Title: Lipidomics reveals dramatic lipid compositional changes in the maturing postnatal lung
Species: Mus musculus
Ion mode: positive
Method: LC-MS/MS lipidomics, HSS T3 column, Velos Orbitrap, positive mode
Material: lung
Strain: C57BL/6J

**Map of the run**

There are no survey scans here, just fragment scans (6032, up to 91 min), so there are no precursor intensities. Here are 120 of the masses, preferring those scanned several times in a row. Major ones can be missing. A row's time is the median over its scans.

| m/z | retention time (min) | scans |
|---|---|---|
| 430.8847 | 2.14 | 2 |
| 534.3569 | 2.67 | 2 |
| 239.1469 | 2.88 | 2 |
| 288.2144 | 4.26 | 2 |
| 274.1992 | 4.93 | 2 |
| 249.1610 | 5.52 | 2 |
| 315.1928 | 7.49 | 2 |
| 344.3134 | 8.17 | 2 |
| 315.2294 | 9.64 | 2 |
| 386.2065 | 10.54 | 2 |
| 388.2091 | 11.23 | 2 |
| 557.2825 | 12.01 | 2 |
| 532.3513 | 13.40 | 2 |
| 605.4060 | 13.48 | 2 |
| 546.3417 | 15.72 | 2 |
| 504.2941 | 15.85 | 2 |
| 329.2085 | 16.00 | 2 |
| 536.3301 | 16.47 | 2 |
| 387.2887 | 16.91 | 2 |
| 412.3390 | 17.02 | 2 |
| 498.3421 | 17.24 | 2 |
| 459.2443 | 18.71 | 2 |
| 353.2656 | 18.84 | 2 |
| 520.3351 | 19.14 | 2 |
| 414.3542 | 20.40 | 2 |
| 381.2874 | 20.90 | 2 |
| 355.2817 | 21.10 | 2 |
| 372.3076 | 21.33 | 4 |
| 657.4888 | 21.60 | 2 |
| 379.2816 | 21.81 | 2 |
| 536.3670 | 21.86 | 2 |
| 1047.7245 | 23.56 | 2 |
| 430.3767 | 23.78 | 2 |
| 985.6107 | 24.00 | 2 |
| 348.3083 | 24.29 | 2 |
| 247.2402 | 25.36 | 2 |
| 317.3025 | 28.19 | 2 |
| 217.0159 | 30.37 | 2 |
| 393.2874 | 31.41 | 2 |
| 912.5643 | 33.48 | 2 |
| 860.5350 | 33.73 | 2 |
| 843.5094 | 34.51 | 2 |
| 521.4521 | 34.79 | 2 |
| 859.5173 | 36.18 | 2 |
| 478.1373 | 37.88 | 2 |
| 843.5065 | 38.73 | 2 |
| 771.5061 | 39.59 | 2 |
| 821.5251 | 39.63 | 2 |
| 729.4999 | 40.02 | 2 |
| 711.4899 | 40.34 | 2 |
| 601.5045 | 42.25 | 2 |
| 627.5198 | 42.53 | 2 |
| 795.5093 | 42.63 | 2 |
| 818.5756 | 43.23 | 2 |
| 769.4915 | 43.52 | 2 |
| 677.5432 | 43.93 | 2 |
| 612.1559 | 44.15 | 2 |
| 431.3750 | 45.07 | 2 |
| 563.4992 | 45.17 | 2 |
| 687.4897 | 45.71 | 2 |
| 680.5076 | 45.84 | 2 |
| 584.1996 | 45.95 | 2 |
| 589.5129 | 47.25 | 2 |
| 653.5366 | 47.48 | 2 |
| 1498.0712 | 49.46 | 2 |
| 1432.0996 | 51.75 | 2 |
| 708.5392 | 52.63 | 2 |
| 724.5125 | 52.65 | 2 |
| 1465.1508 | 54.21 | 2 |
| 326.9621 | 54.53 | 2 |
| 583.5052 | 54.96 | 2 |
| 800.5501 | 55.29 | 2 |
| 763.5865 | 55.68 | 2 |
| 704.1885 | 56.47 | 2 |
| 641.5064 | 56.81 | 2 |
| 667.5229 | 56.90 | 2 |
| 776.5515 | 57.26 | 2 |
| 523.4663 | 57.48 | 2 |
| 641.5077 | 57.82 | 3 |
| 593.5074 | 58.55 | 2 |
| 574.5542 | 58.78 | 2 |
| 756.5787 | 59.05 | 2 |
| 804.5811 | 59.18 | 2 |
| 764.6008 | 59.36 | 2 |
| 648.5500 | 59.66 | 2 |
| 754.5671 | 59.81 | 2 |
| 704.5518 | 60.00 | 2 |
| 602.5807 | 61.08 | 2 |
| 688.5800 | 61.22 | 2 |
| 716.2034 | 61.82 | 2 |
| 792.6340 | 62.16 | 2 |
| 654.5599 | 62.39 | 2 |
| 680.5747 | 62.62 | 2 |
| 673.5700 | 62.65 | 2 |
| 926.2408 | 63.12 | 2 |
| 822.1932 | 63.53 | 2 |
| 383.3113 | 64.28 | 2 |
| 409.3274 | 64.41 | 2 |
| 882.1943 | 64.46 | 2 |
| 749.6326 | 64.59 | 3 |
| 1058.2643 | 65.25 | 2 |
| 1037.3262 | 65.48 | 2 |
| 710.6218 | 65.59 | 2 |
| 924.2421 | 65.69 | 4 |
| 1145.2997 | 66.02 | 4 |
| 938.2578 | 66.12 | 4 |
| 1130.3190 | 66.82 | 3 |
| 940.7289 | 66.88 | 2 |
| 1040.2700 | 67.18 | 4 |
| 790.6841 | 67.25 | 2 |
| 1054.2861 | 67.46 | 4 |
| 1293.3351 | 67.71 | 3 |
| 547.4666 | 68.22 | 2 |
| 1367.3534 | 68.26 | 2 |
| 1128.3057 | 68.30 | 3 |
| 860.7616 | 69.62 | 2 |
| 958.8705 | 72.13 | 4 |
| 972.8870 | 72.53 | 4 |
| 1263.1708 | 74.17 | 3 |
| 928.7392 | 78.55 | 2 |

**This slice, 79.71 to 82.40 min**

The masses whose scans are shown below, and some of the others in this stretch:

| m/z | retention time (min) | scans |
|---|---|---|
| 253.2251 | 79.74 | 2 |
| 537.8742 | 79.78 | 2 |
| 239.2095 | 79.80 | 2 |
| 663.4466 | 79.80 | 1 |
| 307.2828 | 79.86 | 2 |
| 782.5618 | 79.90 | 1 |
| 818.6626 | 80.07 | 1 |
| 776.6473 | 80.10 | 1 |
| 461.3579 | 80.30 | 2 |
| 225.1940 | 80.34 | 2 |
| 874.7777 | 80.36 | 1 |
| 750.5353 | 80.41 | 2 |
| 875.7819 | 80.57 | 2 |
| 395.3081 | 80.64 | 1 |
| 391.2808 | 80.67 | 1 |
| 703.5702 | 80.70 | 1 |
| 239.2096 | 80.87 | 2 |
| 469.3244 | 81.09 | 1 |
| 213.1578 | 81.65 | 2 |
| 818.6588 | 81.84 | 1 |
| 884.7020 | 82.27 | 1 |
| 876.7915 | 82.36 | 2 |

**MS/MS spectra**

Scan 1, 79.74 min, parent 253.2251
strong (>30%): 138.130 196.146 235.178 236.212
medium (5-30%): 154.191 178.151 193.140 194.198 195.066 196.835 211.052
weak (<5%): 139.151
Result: Ion formula C15H29N2O+; adduct and structure open. This scan alone may not settle the call. Much of the strong signal is not assigned to this ion.

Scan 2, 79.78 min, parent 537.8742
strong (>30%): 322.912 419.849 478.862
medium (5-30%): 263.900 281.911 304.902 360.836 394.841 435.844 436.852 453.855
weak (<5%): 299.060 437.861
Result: Likely inorganic or metal-containing ion. Estimated probability 0.80.

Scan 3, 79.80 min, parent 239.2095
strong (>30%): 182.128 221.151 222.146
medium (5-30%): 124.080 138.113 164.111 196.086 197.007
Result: Ion formula C14H27N2O+; adduct and structure open. This scan alone may not settle the call. Much of the strong signal is not assigned to this ion.

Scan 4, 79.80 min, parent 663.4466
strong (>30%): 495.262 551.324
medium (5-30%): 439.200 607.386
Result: [M+H]+ of C42H63O4P; probably Tris(2,4-di-tert-butylphenyl)phosphate, CC(C)(C)c1ccc(OP(=O)(Oc2ccc(C(C)(C)C)cc2C(C)(C)C)Oc2ccc(C(C)(C)C)cc2C(C)(C)C)c(C(C)(C)C)c1 or a near isomer. Estimated probability 0.75.
Peak assignments: 439.200 = C26H32O4P+ | 495.262 = C30H40O4P+ | 551.324 = C34H48O4P+ | 607.386 = C38H56O4P+ loss of C4H8
Ranked candidates for C42H63O4P [M+H]+: Tris(2,4-di-tert-butylphenyl)phosphate, CC(C)(C)c1ccc(OP(=O)(Oc2ccc(C(C)(C)C)cc2C(C)(C)C)Oc2ccc(C(C)(C)C)cc2C(C)(C)C)c(C(C)(C)C)c1 0.40 | tris(3,5-ditert-butylphenyl) phosphate, CC(C)(C)c1cc(OP(=O)(Oc2cc(C(C)(C)C)cc(C(C)(C)C)c2)Oc2cc(C(C)(C)C)cc(C(C)(C)C)c2)cc(C(C)(C)C)c1 0.04 | other 0.56

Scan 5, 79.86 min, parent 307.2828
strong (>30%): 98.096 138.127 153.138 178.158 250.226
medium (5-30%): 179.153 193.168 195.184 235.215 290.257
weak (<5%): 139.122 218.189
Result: Ion C18H35N4+, likely [M+H]+ of C18H34N4; structure open. Estimated probability 0.99.
Peak assignments: 98.096 = C6H12N+ | 138.127 = C9H16N+ | 139.122 = C8H15N2+ | 153.138 = C9H17N2+ | 178.158 = C12H20N+ | 179.153 = C11H19N2+ | 193.168 = C12H21N2+ | 195.184 = C12H23N2+ | 218.189 = C15H24N+ loss of C3H11N3 | 235.215 = C15H27N2+ loss of C3H8N2 | 250.226 = C15H28N3+ loss of C3H7N | 290.257 = C18H32N3+ loss of NH3
Ranked candidates for C18H34N4 [M+H]+: CC1(C)CC(=NN=C2CC(C)(C)NC(C)(C)C2)CC(C)(C)N1 0.22 | CCC1CC(=NN=C2CC(C)(C)NC(C)(C)C2)CC(C)(C)N1 0.09 | other 0.69

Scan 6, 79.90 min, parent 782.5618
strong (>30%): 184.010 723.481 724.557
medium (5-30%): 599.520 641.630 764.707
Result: Ion formula probably C44H81NO8P+.

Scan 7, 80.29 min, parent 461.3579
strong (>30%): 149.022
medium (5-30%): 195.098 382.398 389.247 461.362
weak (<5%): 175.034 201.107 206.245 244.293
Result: Ion C29H49O4+, likely [M+H]+ of C29H48O4; structure open. Estimated probability 0.78. Likely class: Benzene and substituted derivatives.
Peak assignments: 149.022 = C8H5O3+ | 461.362 = C29H49O4+ precursor
Ranked candidates for C29H48O4 [M+H]+: 1-O-decyl 2-O-undecyl benzene-1,2-dicarboxylate, CCCCCCCCCCCOC(=O)c1ccccc1C(=O)OCCCCCCCCCC 0.20 | 2-henicosoxycarbonylbenzoic acid, CCCCCCCCCCCCCCCCCCCCCOC(=O)c1ccccc1C(=O)O 0.07 | other 0.73

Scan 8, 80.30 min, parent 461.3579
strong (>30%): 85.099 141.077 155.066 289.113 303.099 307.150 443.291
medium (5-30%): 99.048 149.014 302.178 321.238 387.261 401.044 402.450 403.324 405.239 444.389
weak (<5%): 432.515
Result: Ion formula probably C29H49O4+. This scan alone may not settle the call. Much of the strong signal is not assigned to this ion.

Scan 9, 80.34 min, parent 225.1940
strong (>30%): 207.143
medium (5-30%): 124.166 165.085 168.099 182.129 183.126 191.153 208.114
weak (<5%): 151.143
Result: Ion formula C13H25N2O+; adduct and structure open. This scan alone may not settle the call. Much of the strong signal is not assigned to this ion.

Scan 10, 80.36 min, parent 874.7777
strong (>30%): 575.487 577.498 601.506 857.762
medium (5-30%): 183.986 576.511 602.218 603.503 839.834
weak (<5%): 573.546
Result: Ion formula C55H104NO6+; adduct and structure open.

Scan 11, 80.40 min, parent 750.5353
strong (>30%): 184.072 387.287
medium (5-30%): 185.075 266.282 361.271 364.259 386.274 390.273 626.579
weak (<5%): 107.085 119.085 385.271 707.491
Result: Ion formula C43H77NO7P+; adduct and structure open. Estimated probability 1.00.
Peak assignments: 107.085 = C8H11+ | 119.085 = C9H11+ | 184.072 = C5H15NO4P+ | 266.282 = C18H36N+ | 361.271 = C23H37O3+ | 364.259 = C18H39NO4P+ | 385.271 = C25H37O3+ | 387.287 = C25H39O3+ | 390.273 = C20H41NO4P+

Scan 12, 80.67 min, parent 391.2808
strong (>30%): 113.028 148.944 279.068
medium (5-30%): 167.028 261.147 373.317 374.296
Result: Ion formula probably C24H39O4+. Much of the strong signal is not assigned to this ion.

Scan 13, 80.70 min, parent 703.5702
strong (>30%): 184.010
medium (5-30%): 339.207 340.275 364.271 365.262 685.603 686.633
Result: Ranked ion formulas (unconfirmed): C39H80N2O6P+, score 0.10. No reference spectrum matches.

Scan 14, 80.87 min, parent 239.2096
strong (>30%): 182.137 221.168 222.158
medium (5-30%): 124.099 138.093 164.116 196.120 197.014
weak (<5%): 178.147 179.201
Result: Ion formula C14H27N2O+; adduct and structure open. This scan alone may not settle the call. Much of the strong signal is not assigned to this ion.

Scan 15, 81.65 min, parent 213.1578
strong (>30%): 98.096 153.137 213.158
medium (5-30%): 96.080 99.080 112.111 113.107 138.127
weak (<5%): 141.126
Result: Ion formula C11H21N2O2+; adduct and structure open. Estimated probability 0.99.
Peak assignments: 96.080 = C6H10N+ | 98.096 = C6H12N+ | 99.080 = C6H11O+ | 112.111 = C7H14N+ | 113.107 = C6H13N2+ | 138.127 = C9H16N+ loss of C2H5NO2 | 141.126 = C9H17O+ loss of C2H4N2O | 153.137 = C9H17N2+ loss of C2H4O2 | 213.158 = C11H21N2O2+ precursor

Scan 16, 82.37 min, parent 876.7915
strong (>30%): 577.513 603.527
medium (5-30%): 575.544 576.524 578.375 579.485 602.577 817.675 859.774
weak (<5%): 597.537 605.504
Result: Lipid: TG 52:2 (C55H102O6, [M+NH4]+).

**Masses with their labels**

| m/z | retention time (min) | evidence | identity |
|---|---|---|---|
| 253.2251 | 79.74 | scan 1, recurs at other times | probably C15H29N2O+ (the spectrum may be mixed) (perhaps background, or a peak's tail) |
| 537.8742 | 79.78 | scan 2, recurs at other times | probably an inorganic or metal-containing ion (perhaps background, or a peak's tail) |
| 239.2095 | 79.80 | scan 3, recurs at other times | probably C14H27N2O+ (the spectrum may be mixed) (perhaps background, or a peak's tail) |
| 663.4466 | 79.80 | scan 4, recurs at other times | likely Tris(2,4-di-tert-butylphenyl)phosphate or an isomer, C42H63O4P [M+H]+, usually a lab contaminant (perhaps background, or a peak's tail) |
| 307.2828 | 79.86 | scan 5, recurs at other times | probably C18H34N4 [M+H]+ (perhaps background, or a peak's tail) |
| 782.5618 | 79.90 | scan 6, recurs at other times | tentatively C44H81NO8P+ (perhaps background, or a peak's tail) |
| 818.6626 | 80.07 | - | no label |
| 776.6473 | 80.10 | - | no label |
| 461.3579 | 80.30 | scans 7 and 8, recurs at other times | probably C29H48O4 [M+H]+ (perhaps background, or a peak's tail) |
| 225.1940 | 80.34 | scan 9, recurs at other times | probably C13H25N2O+ (the spectrum may be mixed) (perhaps background, or a peak's tail) |
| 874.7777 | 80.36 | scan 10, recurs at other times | probably C55H104NO6+ (perhaps background, or a peak's tail) |
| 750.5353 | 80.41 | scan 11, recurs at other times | C43H77NO7P+ (perhaps background, or a peak's tail) |
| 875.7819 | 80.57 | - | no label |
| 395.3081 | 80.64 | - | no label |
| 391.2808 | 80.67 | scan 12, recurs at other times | tentatively C24H39O4+ (the spectrum may be mixed) (perhaps background, or a peak's tail) |
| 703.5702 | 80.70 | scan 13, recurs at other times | no label (perhaps background, or a peak's tail) |
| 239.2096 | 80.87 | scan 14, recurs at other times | probably C14H27N2O+ (the spectrum may be mixed) (perhaps background, or a peak's tail) |
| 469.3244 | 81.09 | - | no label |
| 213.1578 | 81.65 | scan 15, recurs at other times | C11H21N2O2+ (perhaps background, or a peak's tail) |
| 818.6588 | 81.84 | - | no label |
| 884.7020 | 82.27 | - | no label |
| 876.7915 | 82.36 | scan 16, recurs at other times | TG 52:2, C55H102O6 [M+NH4]+ (perhaps background, or a peak's tail) |